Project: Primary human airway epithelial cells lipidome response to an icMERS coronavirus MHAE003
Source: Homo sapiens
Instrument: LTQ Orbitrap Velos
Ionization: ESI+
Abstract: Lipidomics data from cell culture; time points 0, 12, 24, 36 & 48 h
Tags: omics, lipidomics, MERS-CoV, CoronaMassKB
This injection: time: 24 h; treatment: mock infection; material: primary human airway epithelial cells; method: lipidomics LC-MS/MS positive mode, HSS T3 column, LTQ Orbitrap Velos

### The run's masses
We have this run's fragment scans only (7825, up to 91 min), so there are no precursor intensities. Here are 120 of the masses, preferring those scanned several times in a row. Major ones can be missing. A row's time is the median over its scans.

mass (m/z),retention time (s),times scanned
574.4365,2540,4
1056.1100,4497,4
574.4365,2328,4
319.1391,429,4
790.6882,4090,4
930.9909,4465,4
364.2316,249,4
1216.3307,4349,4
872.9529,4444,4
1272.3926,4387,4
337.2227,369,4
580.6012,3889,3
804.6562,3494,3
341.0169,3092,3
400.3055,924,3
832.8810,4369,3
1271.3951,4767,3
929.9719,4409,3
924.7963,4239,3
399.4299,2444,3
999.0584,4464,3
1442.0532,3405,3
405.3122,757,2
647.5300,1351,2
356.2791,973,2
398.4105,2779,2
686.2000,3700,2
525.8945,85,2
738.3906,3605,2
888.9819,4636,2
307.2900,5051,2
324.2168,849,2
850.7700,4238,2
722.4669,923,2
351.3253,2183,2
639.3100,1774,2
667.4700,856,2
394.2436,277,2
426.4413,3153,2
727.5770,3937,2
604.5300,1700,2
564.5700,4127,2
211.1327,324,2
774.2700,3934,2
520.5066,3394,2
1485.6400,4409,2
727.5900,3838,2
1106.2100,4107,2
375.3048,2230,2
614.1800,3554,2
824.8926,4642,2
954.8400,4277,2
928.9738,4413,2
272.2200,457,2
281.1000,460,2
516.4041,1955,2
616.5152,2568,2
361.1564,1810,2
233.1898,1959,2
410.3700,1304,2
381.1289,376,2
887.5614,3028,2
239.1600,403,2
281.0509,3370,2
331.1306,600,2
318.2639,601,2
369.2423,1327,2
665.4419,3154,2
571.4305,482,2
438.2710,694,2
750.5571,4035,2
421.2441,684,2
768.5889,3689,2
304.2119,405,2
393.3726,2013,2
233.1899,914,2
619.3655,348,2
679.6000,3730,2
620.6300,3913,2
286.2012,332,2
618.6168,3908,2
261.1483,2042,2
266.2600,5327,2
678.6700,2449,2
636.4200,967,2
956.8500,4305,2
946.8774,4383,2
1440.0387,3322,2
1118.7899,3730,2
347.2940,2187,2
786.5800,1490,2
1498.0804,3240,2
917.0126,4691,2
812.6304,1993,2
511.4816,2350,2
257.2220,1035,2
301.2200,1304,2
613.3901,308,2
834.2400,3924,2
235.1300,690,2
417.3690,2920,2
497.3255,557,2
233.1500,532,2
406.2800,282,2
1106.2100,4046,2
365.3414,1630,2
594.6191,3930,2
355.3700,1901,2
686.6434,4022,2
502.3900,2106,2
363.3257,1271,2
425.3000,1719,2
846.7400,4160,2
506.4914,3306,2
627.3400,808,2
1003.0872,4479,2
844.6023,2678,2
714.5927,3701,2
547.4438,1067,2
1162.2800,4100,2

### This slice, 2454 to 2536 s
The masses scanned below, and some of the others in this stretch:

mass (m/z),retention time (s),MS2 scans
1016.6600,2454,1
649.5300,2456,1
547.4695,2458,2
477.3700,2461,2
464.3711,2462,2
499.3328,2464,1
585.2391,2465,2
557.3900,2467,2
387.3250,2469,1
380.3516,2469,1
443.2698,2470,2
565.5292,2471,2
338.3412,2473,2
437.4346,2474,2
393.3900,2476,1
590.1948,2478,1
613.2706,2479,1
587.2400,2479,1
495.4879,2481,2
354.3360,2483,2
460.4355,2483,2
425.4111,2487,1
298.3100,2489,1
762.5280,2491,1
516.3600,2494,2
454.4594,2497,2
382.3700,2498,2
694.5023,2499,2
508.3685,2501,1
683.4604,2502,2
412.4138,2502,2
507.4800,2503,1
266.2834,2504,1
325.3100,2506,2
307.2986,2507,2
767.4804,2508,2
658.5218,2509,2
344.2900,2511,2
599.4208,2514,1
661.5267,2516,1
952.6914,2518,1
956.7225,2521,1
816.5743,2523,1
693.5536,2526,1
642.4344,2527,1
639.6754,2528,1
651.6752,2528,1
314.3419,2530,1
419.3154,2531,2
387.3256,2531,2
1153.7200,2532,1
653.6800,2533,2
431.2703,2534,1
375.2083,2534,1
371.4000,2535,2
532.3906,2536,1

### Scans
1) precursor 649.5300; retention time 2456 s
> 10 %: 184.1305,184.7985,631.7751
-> Best ion formula, uncertain: C35H74N2O6P+. A better scan would help confirm this. Much of the strong signal is not assigned to this ion.

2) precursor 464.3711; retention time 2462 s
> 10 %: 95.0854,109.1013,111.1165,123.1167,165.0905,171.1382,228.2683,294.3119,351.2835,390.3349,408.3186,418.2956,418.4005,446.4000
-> Composition C28H50NO4+; not identified further. A better scan would help confirm this.

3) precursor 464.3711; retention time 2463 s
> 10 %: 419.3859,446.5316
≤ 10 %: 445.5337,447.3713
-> Best ion formula, uncertain: C28H50NO4+. A better scan would help confirm this. Much of the strong signal is not assigned to this ion.

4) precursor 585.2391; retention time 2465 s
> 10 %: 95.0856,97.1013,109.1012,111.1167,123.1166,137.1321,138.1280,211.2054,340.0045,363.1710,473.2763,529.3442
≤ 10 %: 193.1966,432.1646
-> Low-mass fragments fit 123.1166 C9H15+, 111.1167 C8H15+, 109.1012 C8H13+, 97.1013 C7H13+, 95.0856 C7H11+.

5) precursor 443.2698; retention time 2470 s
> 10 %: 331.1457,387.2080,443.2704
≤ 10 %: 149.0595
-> Neutral losses: C4H8 to 387.2080. Ranked ion formulas (unconfirmed): C29H35N2O2+, score 0.10.

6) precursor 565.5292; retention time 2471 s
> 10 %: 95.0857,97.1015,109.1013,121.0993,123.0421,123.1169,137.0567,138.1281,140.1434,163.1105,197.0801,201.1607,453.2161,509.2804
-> Low-mass fragments fit 140.1434 C9H18N+, 123.1169 C9H15+, 109.1013 C8H13+, 97.1015 C7H13+, 95.0857 C7H11+. Ranked ion formulas (unconfirmed): C35H69N2O3+, score 0.56. Top candidate: [M+H]+ of C35H68N2O3.

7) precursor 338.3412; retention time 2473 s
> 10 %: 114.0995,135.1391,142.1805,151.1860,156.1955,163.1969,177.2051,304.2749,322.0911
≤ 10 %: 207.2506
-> Composition C22H44NO+; not identified further. A better scan would help confirm this. Much of the strong signal is not assigned to this ion.

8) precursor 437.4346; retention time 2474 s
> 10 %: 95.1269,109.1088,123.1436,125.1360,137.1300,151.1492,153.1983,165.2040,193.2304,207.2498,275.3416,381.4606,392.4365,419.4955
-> Composition C29H57O2+; not identified further. A better scan would help confirm this. Much of the strong signal is not assigned to this ion.

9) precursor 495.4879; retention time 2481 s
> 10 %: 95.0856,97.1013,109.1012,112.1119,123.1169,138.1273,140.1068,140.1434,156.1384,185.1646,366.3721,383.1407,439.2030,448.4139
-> Low-mass fragments fit 138.1273 C9H16N+, 123.1169 C9H15+, 109.1012 C8H13+, 97.1013 C7H13+, 95.0856 C7H11+.

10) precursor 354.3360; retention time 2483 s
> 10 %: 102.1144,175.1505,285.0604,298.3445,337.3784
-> Best ion formula, uncertain: C22H44NO2+. Much of the strong signal is not assigned to this ion.

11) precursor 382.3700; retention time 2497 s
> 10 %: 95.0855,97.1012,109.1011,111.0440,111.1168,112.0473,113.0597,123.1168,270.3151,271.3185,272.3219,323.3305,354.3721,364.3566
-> Low-mass fragments fit 123.1168 C9H15+, 111.1168 C8H15+, 109.1011 C8H13+, 97.1012 C7H13+, 95.0855 C7H11+.

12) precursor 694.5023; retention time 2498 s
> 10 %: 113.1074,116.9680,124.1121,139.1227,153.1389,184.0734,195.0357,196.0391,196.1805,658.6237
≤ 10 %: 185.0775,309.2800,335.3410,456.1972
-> Low-mass fragments fit 153.1389 C9H17N2+, 139.1227 C8H15N2+, 124.1121 C8H14N+, 113.1074 C6H13N2+.

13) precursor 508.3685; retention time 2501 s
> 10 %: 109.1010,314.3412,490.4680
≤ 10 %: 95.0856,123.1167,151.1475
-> Low-mass fragments fit 123.1167 C9H15+, 109.1010 C8H13+, 95.0856 C7H11+.

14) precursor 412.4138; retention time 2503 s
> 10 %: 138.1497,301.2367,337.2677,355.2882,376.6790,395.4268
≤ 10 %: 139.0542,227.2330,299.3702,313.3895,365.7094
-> Composition C26H54NO2+; not identified further. A better scan would help confirm this. Much of the strong signal is not assigned to this ion.

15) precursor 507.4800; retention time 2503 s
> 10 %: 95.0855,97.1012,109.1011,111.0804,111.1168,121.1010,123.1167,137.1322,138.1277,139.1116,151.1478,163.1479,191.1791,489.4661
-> Low-mass fragments fit 151.1478 C11H19+, 123.1167 C9H15+, 109.1011 C8H13+, 97.1012 C7H13+, 95.0855 C7H11+.

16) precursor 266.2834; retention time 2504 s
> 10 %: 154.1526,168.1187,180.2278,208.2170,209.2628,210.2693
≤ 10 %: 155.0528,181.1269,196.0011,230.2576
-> Best ion formula, uncertain: C18H36N+. Much of the strong signal is not assigned to this ion.

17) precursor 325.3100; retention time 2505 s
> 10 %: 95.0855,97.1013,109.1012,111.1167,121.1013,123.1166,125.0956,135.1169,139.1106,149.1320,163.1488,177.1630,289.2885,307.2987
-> Neutral losses: H2O to 307.2987, 2 H2O to 289.2885. Ion C21H41O2+, likely [M+H]+ of C21H40O2; structure open. Class: Fatty Acyls.

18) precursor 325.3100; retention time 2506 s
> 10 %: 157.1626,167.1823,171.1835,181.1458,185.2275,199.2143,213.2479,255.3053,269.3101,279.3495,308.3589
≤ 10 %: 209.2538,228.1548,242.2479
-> Composition C21H41O2+; not identified further. A better scan would help confirm this. Much of the strong signal is not assigned to this ion.

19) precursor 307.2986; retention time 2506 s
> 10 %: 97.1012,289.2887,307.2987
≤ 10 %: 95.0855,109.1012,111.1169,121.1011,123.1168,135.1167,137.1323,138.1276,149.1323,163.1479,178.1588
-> Neutral losses: H2O to 289.2887. Composition C21H39O+; not identified further.

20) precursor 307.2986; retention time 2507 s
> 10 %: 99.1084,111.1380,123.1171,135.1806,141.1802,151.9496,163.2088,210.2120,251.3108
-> Composition C21H39O+; not identified further. A better scan would help confirm this. Much of the strong signal is not assigned to this ion.

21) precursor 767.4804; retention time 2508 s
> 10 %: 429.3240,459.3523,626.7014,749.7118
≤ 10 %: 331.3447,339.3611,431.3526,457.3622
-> Ion C40H73NaO10P+, likely [M+Na]+ of C40H73O10P; structure open. Class: Glycerophospholipids. A better scan would help confirm this.

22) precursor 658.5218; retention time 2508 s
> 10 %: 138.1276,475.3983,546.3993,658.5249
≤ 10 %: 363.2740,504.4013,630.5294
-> Likely inorganic or metal-containing ion. A better scan would help confirm this.

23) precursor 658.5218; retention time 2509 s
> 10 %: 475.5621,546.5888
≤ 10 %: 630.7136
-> Likely inorganic or metal-containing ion.

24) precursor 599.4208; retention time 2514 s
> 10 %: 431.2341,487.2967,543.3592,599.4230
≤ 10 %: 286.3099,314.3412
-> Neutral losses: C4H8 to 543.3592. Ion C37H60O4P+, likely [M+H]+ of C37H59O4P; structure open.

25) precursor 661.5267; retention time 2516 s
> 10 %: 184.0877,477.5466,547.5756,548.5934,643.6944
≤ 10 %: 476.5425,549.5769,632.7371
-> Best ion formula, uncertain: C36H74N2O6P+. A better scan would help confirm this.

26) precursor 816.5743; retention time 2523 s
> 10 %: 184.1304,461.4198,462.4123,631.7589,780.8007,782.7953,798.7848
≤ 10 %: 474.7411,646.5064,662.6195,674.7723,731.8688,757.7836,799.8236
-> Best ion formula, uncertain: C44H83NO10P+. A better scan would help confirm this. Much of the strong signal is not assigned to this ion.

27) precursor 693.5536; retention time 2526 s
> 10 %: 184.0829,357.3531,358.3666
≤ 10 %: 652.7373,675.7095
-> Ranked ion formulas (unconfirmed): C44H73N2O4+, score 0.09.

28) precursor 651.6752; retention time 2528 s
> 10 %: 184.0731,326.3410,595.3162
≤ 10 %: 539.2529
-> Best ion formula, uncertain: C42H87N2O2+.

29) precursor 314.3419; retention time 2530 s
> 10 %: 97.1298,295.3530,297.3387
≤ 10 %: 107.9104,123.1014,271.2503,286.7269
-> Best ion formula, uncertain: C20H44NO+. A better scan would help confirm this.
Structure candidates for C20H43NO [M+H]+, most likely first:
- 17% Paecilaminol, CCC(C)CC(C)CCCCCCCCCCC(O)C(C)N
- 83% none of these

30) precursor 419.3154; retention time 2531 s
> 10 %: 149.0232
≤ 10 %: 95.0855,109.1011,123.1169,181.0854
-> Ion C26H43O4+, likely [M+H]+ of C26H42O4; structure open.
Structure candidates for C26H42O4 [M+H]+, most likely first:
- 8% CCCCCCCCCCCCCCCC(=O)OC(Cc1ccccc1)C(=O)OC (in silico)
- 5% 2-(16-methylheptadecoxycarbonyl)benzoic acid, CC(C)CCCCCCCCCCCCCCCOC(=O)c1ccccc1C(=O)O
- 87% none of these

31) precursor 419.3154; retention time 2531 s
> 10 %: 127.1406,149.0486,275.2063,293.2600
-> Best ion formula, uncertain: C26H43O4+. A better scan would help confirm this. Much of the strong signal is not assigned to this ion.

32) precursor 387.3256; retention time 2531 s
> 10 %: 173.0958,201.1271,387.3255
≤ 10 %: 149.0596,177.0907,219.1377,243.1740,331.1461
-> Best ion formula, uncertain: C26H43O2+.

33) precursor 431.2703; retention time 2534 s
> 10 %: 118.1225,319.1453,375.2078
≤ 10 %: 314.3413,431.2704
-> Neutral losses: C4H8 to 375.2078. Low-mass fragments fit 118.1225 C6H16NO+.

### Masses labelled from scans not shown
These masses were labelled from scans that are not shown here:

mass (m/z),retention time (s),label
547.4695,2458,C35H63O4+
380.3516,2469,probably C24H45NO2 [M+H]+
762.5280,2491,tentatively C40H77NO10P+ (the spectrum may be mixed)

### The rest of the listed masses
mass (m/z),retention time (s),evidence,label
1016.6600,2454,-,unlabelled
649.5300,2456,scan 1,tentatively C35H74N2O6P+ (the spectrum may be mixed)
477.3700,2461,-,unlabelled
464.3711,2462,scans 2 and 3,probably C28H50NO4+
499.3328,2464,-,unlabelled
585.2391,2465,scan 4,unlabelled
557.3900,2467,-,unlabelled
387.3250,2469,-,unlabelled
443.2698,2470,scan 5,unlabelled
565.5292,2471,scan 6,unlabelled
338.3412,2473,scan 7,probably C22H44NO+ (the spectrum may be mixed)
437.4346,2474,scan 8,probably C29H57O2+ (the spectrum may be mixed)
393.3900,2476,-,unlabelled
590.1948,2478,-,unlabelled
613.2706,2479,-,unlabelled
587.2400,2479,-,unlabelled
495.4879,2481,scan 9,unlabelled
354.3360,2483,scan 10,tentatively C22H44NO2+ (the spectrum may be mixed)
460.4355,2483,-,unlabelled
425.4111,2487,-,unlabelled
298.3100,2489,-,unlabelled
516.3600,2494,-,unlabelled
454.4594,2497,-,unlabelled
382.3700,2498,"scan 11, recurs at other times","unlabelled (perhaps background, or a peak's tail)"
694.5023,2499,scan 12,unlabelled
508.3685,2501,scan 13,unlabelled
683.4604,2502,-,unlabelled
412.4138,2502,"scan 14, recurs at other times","probably C26H54NO2+ (the spectrum may be mixed) (perhaps background, or a peak's tail)"
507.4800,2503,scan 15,unlabelled
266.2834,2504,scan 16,tentatively C18H36N+ (the spectrum may be mixed)
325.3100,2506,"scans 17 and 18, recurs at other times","probably C21H40O2 [M+H]+ (perhaps background, or a peak's tail)"
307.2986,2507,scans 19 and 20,C21H39O+
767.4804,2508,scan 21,probably C40H73O10P [M+Na]+
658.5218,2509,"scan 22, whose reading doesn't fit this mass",unlabelled
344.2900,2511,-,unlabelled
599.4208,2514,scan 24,probably C37H59O4P [M+H]+
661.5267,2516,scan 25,tentatively C36H74N2O6P+
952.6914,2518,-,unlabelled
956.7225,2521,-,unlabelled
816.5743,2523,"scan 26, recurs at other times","tentatively C44H83NO10P+ (the spectrum may be mixed) (perhaps background, or a peak's tail)"
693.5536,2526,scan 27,unlabelled
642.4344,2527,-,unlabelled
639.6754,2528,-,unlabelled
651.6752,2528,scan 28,tentatively C42H87N2O2+
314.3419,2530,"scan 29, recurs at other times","tentatively C20H44NO+ (perhaps background, or a peak's tail)"
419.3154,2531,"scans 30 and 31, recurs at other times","probably C26H42O4 [M+H]+ (perhaps background, or a peak's tail)"
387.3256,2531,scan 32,tentatively C26H43O2+
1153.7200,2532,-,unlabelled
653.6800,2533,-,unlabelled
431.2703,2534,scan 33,unlabelled
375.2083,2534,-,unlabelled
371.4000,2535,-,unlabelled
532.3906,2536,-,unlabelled